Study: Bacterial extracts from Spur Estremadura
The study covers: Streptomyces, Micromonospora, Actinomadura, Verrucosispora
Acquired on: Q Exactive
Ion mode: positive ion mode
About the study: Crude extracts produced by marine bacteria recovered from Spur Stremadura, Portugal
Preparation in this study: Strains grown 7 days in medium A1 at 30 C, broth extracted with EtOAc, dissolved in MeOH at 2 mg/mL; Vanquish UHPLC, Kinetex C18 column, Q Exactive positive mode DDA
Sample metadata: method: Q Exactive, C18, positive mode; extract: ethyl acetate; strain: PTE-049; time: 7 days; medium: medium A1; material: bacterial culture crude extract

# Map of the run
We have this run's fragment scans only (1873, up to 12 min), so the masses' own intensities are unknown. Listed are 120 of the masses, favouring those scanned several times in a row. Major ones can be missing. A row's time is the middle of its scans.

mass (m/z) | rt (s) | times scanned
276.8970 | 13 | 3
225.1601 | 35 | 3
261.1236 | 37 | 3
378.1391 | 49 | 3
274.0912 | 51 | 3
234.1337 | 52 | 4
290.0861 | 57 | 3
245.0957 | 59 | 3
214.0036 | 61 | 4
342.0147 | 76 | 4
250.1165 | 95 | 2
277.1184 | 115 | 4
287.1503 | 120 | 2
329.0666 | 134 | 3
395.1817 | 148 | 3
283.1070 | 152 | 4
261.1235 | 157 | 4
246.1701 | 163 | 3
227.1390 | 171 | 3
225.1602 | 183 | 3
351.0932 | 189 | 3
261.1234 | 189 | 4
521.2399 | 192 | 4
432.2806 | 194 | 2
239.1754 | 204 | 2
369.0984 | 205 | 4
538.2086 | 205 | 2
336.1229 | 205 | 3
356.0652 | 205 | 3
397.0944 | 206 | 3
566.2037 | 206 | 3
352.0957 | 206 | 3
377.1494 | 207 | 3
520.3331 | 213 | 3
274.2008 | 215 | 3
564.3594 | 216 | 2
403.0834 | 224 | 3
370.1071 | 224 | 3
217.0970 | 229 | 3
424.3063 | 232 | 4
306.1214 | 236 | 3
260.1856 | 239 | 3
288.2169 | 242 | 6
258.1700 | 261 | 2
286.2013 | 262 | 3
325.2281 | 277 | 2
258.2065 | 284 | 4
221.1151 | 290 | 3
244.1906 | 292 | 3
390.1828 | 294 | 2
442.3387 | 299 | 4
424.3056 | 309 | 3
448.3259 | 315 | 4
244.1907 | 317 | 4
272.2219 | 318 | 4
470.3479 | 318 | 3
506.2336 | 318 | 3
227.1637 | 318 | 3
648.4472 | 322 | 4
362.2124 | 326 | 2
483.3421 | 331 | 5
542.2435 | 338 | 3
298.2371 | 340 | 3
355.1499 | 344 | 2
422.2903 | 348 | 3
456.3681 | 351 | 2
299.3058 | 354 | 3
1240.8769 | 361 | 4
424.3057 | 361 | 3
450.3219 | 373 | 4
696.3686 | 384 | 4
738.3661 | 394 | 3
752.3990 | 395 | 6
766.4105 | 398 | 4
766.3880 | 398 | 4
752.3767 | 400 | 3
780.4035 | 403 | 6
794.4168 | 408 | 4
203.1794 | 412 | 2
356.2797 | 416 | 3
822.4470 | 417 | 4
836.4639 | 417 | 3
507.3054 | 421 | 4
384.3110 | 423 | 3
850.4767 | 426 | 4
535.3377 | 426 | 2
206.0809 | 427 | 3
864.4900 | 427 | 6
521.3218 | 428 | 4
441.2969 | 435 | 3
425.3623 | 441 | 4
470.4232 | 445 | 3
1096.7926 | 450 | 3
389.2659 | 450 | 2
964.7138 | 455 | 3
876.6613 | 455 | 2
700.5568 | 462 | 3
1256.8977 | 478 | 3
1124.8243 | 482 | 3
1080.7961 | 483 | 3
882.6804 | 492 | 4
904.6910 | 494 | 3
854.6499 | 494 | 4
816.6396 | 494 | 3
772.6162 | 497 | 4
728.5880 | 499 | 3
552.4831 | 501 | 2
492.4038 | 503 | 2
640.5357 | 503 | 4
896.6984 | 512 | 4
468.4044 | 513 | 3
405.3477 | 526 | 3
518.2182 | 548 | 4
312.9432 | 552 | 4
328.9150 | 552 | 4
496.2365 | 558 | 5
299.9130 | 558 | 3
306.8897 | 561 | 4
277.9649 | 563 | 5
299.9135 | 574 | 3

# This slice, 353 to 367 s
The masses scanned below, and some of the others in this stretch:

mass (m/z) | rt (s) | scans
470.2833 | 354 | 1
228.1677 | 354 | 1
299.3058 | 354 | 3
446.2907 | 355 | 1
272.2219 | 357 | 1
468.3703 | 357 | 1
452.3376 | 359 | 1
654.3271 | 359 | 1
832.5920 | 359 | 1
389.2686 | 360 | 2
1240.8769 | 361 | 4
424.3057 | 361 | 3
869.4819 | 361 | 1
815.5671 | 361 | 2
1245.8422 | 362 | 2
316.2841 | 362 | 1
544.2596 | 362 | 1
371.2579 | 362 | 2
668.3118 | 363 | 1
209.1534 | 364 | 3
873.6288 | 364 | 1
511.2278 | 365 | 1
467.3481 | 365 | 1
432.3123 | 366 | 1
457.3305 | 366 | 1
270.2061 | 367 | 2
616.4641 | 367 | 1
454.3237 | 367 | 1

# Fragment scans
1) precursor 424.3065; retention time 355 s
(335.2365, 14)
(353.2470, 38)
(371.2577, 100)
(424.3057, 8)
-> Likely 3-Dehydrocholic acid, CC(CCC(=O)O)C1CCC2C3C(O)CC4CC(=O)CCC4(C)C3CC(O)C12C or a close isomer (C24H38O5, [M+NH4]+).
Fragment ions: m/z 424.3057 C24H42NO5+ precursor; m/z 371.2577 C24H35O3+ loss of 2 H2O + NH3; m/z 353.2470 C24H33O2+; m/z 335.2365 C24H31O+
Chance of each structure for C24H38O5 [M+NH4]+: 3-Dehydrocholic acid, CC(CCC(=O)O)C1CCC2C3C(O)CC4CC(=O)CCC4(C)C3CC(O)C12C (0.29); none of these (0.71)

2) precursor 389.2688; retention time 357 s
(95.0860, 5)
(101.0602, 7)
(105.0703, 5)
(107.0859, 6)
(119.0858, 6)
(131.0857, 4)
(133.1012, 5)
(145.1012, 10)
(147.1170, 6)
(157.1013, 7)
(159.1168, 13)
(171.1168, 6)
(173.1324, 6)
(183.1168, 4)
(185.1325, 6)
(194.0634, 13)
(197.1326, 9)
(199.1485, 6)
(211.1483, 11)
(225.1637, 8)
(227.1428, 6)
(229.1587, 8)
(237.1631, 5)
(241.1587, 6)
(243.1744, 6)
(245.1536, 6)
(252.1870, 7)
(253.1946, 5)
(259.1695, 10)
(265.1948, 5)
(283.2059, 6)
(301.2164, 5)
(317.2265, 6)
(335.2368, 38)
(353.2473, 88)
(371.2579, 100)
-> Appears at about the same time as scan 1, and together they fit one molecule, C24H38O5, as [M+NH4]+ there and [M+H-H2O]+ here. The ion is then C24H37O4+.
Fragment ions: m/z 371.2579 C24H35O3+ loss of H2O; m/z 353.2473 C24H33O2+ loss of 2 H2O; m/z 335.2368 C24H31O+ loss of 3 H2O; m/z 317.2265 C24H29+; m/z 301.2164 C20H29O2+ loss of C4H8O2; m/z 283.2059 C20H27O+; m/z 259.1695 C17H23O2+; m/z 253.1946 C19H25+; m/z 245.1536 C16H21O2+; m/z 243.1744 C17H23O+; m/z 241.1587 C17H21O+; m/z 229.1587 C16H21O+; m/z 227.1428 C16H19O+; m/z 225.1637 C17H21+; m/z 211.1483 C16H19+; m/z 199.1485 C15H19+; m/z 197.1326 C15H17+; m/z 185.1325 C14H17+; m/z 183.1168 C14H15+; m/z 173.1324 C13H17+; m/z 171.1168 C13H15+; m/z 159.1168 C12H15+; m/z 157.1013 C12H13+; m/z 147.1170 C11H15+; m/z 145.1012 C11H13+; m/z 133.1012 C10H13+; m/z 131.0857 C10H11+; m/z 119.0858 C9H11+; m/z 107.0859 C8H11+; m/z 105.0703 C8H9+; m/z 101.0602 C5H9O2+; m/z 95.0860 C7H11+

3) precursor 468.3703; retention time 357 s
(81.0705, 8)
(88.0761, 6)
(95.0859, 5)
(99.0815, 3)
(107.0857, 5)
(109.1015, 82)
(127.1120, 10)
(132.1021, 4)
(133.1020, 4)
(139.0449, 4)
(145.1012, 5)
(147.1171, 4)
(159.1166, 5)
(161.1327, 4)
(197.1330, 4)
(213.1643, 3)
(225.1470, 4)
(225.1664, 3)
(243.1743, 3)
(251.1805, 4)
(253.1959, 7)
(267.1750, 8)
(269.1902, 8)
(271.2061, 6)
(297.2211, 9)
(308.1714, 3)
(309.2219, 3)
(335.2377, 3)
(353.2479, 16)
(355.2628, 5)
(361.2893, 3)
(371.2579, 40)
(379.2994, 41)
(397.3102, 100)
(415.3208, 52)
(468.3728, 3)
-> Ion C27H50NO5+, likely [M+NH4]+ of C27H46O5; structure open. Likely class: Steroids and steroid derivatives.
Fragment ions: m/z 468.3728 C27H50NO5+ precursor; m/z 415.3208 C27H43O3+ loss of 2 H2O + NH3; m/z 397.3102 C27H41O2+; m/z 379.2994 C27H39O+; m/z 355.2628 C24H35O2+; m/z 253.1959 C19H25+; m/z 251.1805 C19H23+; m/z 197.1330 C15H17+; m/z 161.1327 C12H17+; m/z 159.1166 C12H15+; m/z 145.1012 C11H13+; m/z 133.1020 C10H13+; m/z 127.1120 C8H15O+; m/z 109.1015 C8H13+; m/z 107.0857 C8H11+; m/z 95.0859 C7H11+; m/z 81.0705 C6H9+

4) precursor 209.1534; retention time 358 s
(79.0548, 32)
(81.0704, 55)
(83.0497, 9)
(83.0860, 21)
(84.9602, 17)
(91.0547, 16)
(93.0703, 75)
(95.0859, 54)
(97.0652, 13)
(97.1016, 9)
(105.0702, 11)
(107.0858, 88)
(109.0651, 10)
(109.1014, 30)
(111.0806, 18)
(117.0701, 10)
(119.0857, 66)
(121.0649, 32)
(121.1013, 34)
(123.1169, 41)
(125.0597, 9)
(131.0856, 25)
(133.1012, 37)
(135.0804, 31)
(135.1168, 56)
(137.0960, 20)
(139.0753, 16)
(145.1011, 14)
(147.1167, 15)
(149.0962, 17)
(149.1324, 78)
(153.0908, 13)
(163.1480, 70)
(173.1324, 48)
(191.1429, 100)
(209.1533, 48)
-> Composition C13H21O2+; not identified further.
Fragment ions: m/z 209.1533 C13H21O2+ precursor; m/z 191.1429 C13H19O+ loss of H2O; m/z 173.1324 C13H17+ loss of 2 H2O; m/z 163.1480 C12H19+ loss of CH2O2; m/z 153.0908 C9H13O2+ loss of C4H8; m/z 149.1324 C11H17+ loss of C2H4O2; m/z 149.0962 C10H13O+ loss of C3H8O; m/z 147.1167 C11H15+ loss of C2H6O2; m/z 145.1011 C11H13+; m/z 139.0753 C8H11O2+ loss of C5H10; m/z 137.0960 C9H13O+ loss of C4H8O; m/z 135.1168 C10H15+ loss of C3H6O2; m/z 135.0804 C9H11O+ loss of C4H10O; m/z 133.1012 C10H13+ loss of C3H8O2; m/z 131.0856 C10H11+; m/z 125.0597 C7H9O2+ loss of C6H12; m/z 123.1169 C9H15+ loss of C4H6O2; m/z 121.1013 C9H13+ loss of C4H8O2; m/z 121.0649 C8H9O+ loss of C5H12O; m/z 119.0857 C9H11+ loss of C4H10O2; m/z 111.0806 C7H11O+ loss of C6H10O; m/z 109.1014 C8H13+; m/z 109.0651 C7H9O+; m/z 107.0858 C8H11+; m/z 105.0702 C8H9+; m/z 97.1016 C7H13+; m/z 97.0652 C6H9O+; m/z 95.0859 C7H11+; m/z 93.0703 C7H9+; m/z 91.0547 C7H7+; m/z 83.0860 C6H11+; m/z 83.0497 C5H7O+; m/z 81.0704 C6H9+; m/z 79.0548 C6H7+

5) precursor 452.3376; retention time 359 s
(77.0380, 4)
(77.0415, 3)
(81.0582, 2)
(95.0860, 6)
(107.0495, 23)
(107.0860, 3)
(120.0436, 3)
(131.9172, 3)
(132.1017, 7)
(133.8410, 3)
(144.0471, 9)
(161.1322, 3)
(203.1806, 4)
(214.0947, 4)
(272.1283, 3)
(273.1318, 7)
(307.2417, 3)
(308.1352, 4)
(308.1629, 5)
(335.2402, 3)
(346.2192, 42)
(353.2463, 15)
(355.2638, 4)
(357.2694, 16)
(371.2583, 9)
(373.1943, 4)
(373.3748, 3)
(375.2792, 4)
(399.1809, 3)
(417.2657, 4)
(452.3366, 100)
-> By mass alone: 161.1322 C12H17+, 107.0860 C8H11+, 107.0495 C7H7O+, 95.0860 C7H11+, 77.0380 C6H5+.

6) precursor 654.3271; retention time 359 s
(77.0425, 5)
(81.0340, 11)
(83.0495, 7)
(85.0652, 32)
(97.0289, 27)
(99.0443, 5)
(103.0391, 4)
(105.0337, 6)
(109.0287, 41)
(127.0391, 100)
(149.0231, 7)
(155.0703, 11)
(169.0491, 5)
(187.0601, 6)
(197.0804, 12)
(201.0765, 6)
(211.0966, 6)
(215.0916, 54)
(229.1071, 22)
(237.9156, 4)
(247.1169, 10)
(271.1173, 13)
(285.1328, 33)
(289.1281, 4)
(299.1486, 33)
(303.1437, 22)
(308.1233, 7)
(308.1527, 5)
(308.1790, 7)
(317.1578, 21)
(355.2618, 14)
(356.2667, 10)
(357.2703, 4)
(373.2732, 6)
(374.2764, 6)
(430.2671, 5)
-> By mass alone: 155.0703 C8H11O3+, 127.0391 C6H7O3+, 109.0287 C6H5O2+, 97.0289 C5H5O2+, 85.0652 C5H9O+, 83.0495 C5H7O+, 81.0340 C5H5O+.

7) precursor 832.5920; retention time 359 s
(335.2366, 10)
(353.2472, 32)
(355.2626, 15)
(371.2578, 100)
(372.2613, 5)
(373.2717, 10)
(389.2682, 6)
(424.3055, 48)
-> Tentative composition C48H82NO10+.
Fragment ions: m/z 424.3055 C24H42NO5+; m/z 389.2682 C24H37O4+; m/z 371.2578 C24H35O3+; m/z 355.2626 C24H35O2+; m/z 353.2472 C24H33O2+; m/z 335.2366 C24H31O+

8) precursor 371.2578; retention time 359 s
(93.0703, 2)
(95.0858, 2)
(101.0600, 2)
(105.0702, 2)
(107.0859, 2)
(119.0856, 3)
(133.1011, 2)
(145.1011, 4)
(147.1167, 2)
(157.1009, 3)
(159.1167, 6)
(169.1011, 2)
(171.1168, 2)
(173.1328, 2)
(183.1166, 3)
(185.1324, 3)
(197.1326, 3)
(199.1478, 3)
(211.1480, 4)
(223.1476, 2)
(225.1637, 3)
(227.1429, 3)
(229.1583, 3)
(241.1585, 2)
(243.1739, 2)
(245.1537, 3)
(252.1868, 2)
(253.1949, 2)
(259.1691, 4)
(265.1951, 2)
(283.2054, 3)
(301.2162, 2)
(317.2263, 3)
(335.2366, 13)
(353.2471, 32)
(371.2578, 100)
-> Elutes with scan 1, and together they fit one molecule, C24H38O5, as [M+NH4]+ there and [M+H-2H2O]+ here. So this ion is probably C24H35O3+.
Fragment ions: m/z 371.2578 C24H35O3+ precursor; m/z 353.2471 C24H33O2+ loss of H2O; m/z 335.2366 C24H31O+ loss of 2 H2O; m/z 317.2263 C24H29+ loss of 3 H2O; m/z 301.2162 C20H29O2+ loss of C4H6O; m/z 283.2054 C20H27O+ loss of C4H8O2; m/z 265.1951 C20H25+; m/z 259.1691 C17H23O2+; m/z 253.1949 C19H25+; m/z 245.1537 C16H21O2+; m/z 243.1739 C17H23O+; m/z 241.1585 C17H21O+; m/z 229.1583 C16H21O+; m/z 227.1429 C16H19O+; m/z 225.1637 C17H21+; m/z 223.1476 C17H19+; m/z 211.1480 C16H19+; m/z 199.1478 C15H19+; m/z 197.1326 C15H17+; m/z 185.1324 C14H17+; m/z 183.1166 C14H15+; m/z 173.1328 C13H17+; m/z 171.1168 C13H15+; m/z 169.1011 C13H13+; m/z 159.1167 C12H15+; m/z 157.1009 C12H13+; m/z 147.1167 C11H15+; m/z 145.1011 C11H13+; m/z 133.1011 C10H13+; m/z 119.0856 C9H11+; m/z 107.0859 C8H11+; m/z 105.0702 C8H9+; m/z 101.0600 C5H9O2+; m/z 95.0858 C7H11+; m/z 93.0703 C7H9+

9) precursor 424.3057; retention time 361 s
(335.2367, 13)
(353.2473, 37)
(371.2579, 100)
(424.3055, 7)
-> [M+NH4]+ of C24H38O5; best candidate, uncertain: 3-Dehydrocholic acid, CC(CCC(=O)O)C1CCC2C3C(O)CC4CC(=O)CCC4(C)C3CC(O)C12C. Likely class: Steroids and steroid derivatives.
Fragment ions: m/z 424.3055 C24H42NO5+ precursor; m/z 371.2579 C24H35O3+ loss of 2 H2O + NH3; m/z 353.2473 C24H33O2+; m/z 335.2367 C24H31O+
Chance of each structure for C24H38O5 [M+NH4]+: 3-Dehydrocholic acid, CC(CCC(=O)O)C1CCC2C3C(O)CC4CC(=O)CCC4(C)C3CC(O)C12C (0.53); none of these (0.47)

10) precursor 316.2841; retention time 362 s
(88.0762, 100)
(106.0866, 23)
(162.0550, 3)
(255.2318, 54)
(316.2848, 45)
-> Ion C18H38NO3+, likely [M+H]+ of C18H37NO3; structure open.
Fragment ions: m/z 316.2848 C18H38NO3+ precursor; m/z 255.2318 C16H31O2+ loss of C2H7NO; m/z 106.0866 C4H12NO2+; m/z 88.0762 C4H10NO+

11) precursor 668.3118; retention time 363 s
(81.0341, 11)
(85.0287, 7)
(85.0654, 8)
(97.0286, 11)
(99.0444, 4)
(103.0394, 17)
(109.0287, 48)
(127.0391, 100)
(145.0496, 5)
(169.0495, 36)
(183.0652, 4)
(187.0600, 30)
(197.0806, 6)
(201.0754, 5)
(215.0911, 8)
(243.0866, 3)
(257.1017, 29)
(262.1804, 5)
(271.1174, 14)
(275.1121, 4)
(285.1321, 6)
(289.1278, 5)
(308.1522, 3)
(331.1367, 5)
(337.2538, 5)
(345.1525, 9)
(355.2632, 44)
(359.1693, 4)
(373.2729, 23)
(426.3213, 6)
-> Tentative composition C29H50NO16+.
Fragment ions: m/z 426.3213 C24H44NO5+; m/z 373.2729 C24H37O3+; m/z 355.2632 C24H35O2+; m/z 337.2538 C24H33O+; m/z 289.1278 C13H21O7+; m/z 285.1321 C14H21O6+; m/z 271.1174 C13H19O6+; m/z 262.1804 C16H24NO2+; m/z 257.1017 C12H17O6+; m/z 215.0911 C10H15O5+; m/z 201.0754 C9H13O5+; m/z 197.0806 C10H13O4+; m/z 187.0600 C8H11O5+; m/z 183.0652 C9H11O4+; m/z 169.0495 C8H9O4+; m/z 145.0496 C6H9O4+; m/z 127.0391 C6H7O3+; m/z 109.0287 C6H5O2+; m/z 103.0394 C4H7O3+; m/z 97.0286 C5H5O2+; m/z 85.0654 C5H9O+; m/z 85.0287 C4H5O2+; m/z 81.0341 C5H5O+

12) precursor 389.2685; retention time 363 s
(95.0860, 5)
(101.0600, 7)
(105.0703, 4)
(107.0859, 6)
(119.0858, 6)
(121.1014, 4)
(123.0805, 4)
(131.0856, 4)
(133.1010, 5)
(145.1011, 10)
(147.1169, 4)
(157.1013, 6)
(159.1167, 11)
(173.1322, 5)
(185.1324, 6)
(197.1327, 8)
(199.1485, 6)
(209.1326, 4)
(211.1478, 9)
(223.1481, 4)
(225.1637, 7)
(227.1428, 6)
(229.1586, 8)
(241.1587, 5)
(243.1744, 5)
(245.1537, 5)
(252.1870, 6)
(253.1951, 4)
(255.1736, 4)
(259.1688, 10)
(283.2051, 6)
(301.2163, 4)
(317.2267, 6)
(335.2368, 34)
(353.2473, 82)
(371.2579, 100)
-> Comes out with scan 1, and the two masses fit one molecule, C24H38O5, as [M+NH4]+ there and [M+H-H2O]+ here. The ion is then C24H37O4+.
Fragment ions: m/z 371.2579 C24H35O3+ loss of H2O; m/z 353.2473 C24H33O2+ loss of 2 H2O; m/z 335.2368 C24H31O+ loss of 3 H2O; m/z 317.2267 C24H29+; m/z 301.2163 C20H29O2+ loss of C4H8O2; m/z 283.2051 C20H27O+; m/z 259.1688 C17H23O2+; m/z 253.1951 C19H25+; m/z 245.1537 C16H21O2+; m/z 243.1744 C17H23O+; m/z 241.1587 C17H21O+; m/z 229.1586 C16H21O+; m/z 227.1428 C16H19O+; m/z 225.1637 C17H21+; m/z 211.1478 C16H19+; m/z 199.1485 C15H19+; m/z 197.1327 C15H17+; m/z 185.1324 C14H17+; m/z 173.1322 C13H17+; m/z 159.1167 C12H15+; m/z 157.1013 C12H13+; m/z 145.1011 C11H13+; m/z 133.1010 C10H13+; m/z 131.0856 C10H11+; m/z 123.0805 C8H11O+; m/z 121.1014 C9H13+; m/z 119.0858 C9H11+; m/z 107.0859 C8H11+; m/z 105.0703 C8H9+; m/z 101.0600 C5H9O2+; m/z 95.0860 C7H11+

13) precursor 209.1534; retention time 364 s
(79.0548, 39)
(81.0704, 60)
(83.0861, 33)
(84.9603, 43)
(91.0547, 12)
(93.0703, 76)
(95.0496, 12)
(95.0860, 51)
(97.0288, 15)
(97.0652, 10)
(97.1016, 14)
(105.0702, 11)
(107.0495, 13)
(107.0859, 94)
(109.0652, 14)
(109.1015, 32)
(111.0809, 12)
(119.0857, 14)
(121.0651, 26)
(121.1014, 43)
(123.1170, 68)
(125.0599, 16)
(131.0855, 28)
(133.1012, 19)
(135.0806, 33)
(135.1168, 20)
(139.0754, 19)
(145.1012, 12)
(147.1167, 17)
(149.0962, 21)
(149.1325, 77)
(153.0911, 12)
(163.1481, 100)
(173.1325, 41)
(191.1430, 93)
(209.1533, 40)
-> Composition C13H21O2+; not identified further.
Fragment ions: m/z 209.1533 C13H21O2+ precursor; m/z 191.1430 C13H19O+ loss of H2O; m/z 173.1325 C13H17+ loss of 2 H2O; m/z 163.1481 C12H19+ loss of CH2O2; m/z 153.0911 C9H13O2+ loss of C4H8; m/z 149.1325 C11H17+ loss of C2H4O2; m/z 149.0962 C10H13O+ loss of C3H8O; m/z 147.1167 C11H15+ loss of C2H6O2; m/z 145.1012 C11H13+; m/z 139.0754 C8H11O2+ loss of C5H10; m/z 135.1168 C10H15+ loss of C3H6O2; m/z 135.0806 C9H11O+ loss of C4H10O; m/z 133.1012 C10H13+ loss of C3H8O2; m/z 131.0855 C10H11+; m/z 125.0599 C7H9O2+ loss of C6H12; m/z 123.1170 C9H15+ loss of C4H6O2; m/z 121.1014 C9H13+ loss of C4H8O2; m/z 121.0651 C8H9O+ loss of C5H12O; m/z 119.0857 C9H11+ loss of C4H10O2; m/z 111.0809 C7H11O+ loss of C6H10O; m/z 109.1015 C8H13+; m/z 109.0652 C7H9O+; m/z 107.0859 C8H11+; m/z 107.0495 C7H7O+; m/z 105.0702 C8H9+; m/z 97.1016 C7H13+; m/z 97.0652 C6H9O+; m/z 97.0288 C5H5O2+; m/z 95.0860 C7H11+; m/z 95.0496 C6H7O+; m/z 93.0703 C7H9+; m/z 91.0547 C7H7+; m/z 83.0861 C6H11+; m/z 81.0704 C6H9+; m/z 79.0548 C6H7+

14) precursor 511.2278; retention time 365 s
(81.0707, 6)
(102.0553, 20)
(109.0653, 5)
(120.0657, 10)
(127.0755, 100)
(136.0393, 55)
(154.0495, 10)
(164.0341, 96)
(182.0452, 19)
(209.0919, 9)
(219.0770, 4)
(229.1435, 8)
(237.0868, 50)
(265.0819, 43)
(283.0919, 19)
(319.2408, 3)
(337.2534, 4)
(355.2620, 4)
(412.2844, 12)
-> Level 3: related to the [M+H]+ ion of 2-ethyl-4-[(z)-2-[(3-formamido-2-hydroxybenzoyl)amino]but-2-enoyl]oxy-3-(2-methylbutanoyloxy)pentanoic acid, CC=C(NC(=O)c1cccc(NC=O)c1O)C(=O)OC(C)C(OC(=O)C(C)CC)C(CC)C(=O)O, with +H2O (+18.0106 Da). That gives C24H35N2O10+. Likely change: water added: a hydrated form, or a less dehydrated ion of the same compound. The link is tentative.
Fragment ions: m/z 283.0919 C12H15N2O6+; m/z 265.0819 C12H13N2O5+; m/z 237.0868 C11H13N2O4+; m/z 229.1435 C12H21O4+; m/z 219.0770 C11H11N2O3+; m/z 209.0919 C10H13N2O3+; m/z 182.0452 C8H8NO4+; m/z 164.0341 C8H6NO3+; m/z 154.0495 C7H8NO3+; m/z 136.0393 C7H6NO2+; m/z 127.0755 C7H11O2+; m/z 109.0653 C7H9O+; m/z 81.0707 C6H9+

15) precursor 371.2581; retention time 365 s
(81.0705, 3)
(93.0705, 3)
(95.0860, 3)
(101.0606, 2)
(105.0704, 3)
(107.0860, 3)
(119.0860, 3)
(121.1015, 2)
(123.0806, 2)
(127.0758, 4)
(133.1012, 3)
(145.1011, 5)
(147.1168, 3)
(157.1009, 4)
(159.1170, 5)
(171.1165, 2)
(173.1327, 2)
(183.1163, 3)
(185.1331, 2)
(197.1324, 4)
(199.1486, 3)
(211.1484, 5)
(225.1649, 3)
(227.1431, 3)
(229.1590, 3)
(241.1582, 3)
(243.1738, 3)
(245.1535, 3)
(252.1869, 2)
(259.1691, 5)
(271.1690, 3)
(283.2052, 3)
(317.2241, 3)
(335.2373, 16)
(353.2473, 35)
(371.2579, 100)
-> Appears at about the same time as scan 1, and the two masses fit one molecule, C24H38O5, as [M+NH4]+ there and [M+H-2H2O]+ here. That would make the ion C24H35O3+.
Fragment ions: m/z 371.2579 C24H35O3+ precursor; m/z 353.2473 C24H33O2+ loss of H2O; m/z 335.2373 C24H31O+ loss of 2 H2O; m/z 283.2052 C20H27O+ loss of C4H8O2; m/z 271.1690 C18H23O2+; m/z 259.1691 C17H23O2+; m/z 245.1535 C16H21O2+; m/z 243.1738 C17H23O+; m/z 241.1582 C17H21O+; m/z 229.1590 C16H21O+; m/z 227.1431 C16H19O+; m/z 225.1649 C17H21+; m/z 211.1484 C16H19+; m/z 199.1486 C15H19+; m/z 197.1324 C15H17+; m/z 185.1331 C14H17+; m/z 183.1163 C14H15+; m/z 173.1327 C13H17+; m/z 171.1165 C13H15+; m/z 159.1170 C12H15+; m/z 157.1009 C12H13+; m/z 147.1168 C11H15+; m/z 145.1011 C11H13+; m/z 133.1012 C10H13+; m/z 127.0758 C7H11O2+; m/z 123.0806 C8H11O+; m/z 121.1015 C9H13+; m/z 119.0860 C9H11+; m/z 107.0860 C8H11+; m/z 105.0704 C8H9+; m/z 101.0606 C5H9O2+; m/z 95.0860 C7H11+; m/z 93.0705 C7H9+; m/z 81.0705 C6H9+

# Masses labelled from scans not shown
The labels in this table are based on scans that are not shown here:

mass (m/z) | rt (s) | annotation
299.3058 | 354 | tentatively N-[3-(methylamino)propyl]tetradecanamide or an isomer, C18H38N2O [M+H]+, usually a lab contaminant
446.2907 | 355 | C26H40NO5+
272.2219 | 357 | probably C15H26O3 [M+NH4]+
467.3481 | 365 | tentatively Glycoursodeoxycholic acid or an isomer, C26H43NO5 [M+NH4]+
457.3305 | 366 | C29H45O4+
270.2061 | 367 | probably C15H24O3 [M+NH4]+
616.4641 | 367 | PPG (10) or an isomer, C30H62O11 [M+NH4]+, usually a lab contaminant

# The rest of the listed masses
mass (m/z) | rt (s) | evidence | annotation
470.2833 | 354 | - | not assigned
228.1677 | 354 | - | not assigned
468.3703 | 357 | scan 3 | probably C27H46O5 [M+NH4]+
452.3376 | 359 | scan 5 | not assigned
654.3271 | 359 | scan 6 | not assigned
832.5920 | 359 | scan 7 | tentatively C48H82NO10+
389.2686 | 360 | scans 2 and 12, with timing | probably [M+H-H2O]+ of the molecule that gives 424.3057 (likely 3-Dehydrocholic acid or an isomer)
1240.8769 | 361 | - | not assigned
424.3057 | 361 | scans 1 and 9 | likely 3-Dehydrocholic acid or an isomer, C24H38O5 [M+NH4]+
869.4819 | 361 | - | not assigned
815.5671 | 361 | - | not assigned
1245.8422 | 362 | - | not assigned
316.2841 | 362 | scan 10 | probably C18H37NO3 [M+H]+
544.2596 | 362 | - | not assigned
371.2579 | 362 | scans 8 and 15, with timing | probably [M+H-2H2O]+ of the molecule that gives 424.3057 (likely 3-Dehydrocholic acid or an isomer)
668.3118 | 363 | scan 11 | tentatively C29H50NO16+
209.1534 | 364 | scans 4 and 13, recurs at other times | C13H21O2+ (perhaps background, or a peak's tail)
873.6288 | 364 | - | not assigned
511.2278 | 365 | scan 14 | C24H35N2O10+
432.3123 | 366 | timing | probably [M+H-H2O]+ of the molecule that gives 467.3481 (tentatively Glycoursodeoxycholic acid or an isomer)
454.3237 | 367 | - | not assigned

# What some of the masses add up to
- At 361 s, 3 masses probably come from one molecule, likely 3-Dehydrocholic acid or an isomer (C24H38O5): 424.3057 [M+NH4]+, 389.2686 [M+H-H2O]+ and 371.2579 [M+H-2H2O]+.
- At 365 s, 2 masses probably come from one molecule, tentatively Glycoursodeoxycholic acid or an isomer (C26H43NO5): 467.3481 [M+NH4]+ and 432.3123 [M+H-H2O]+.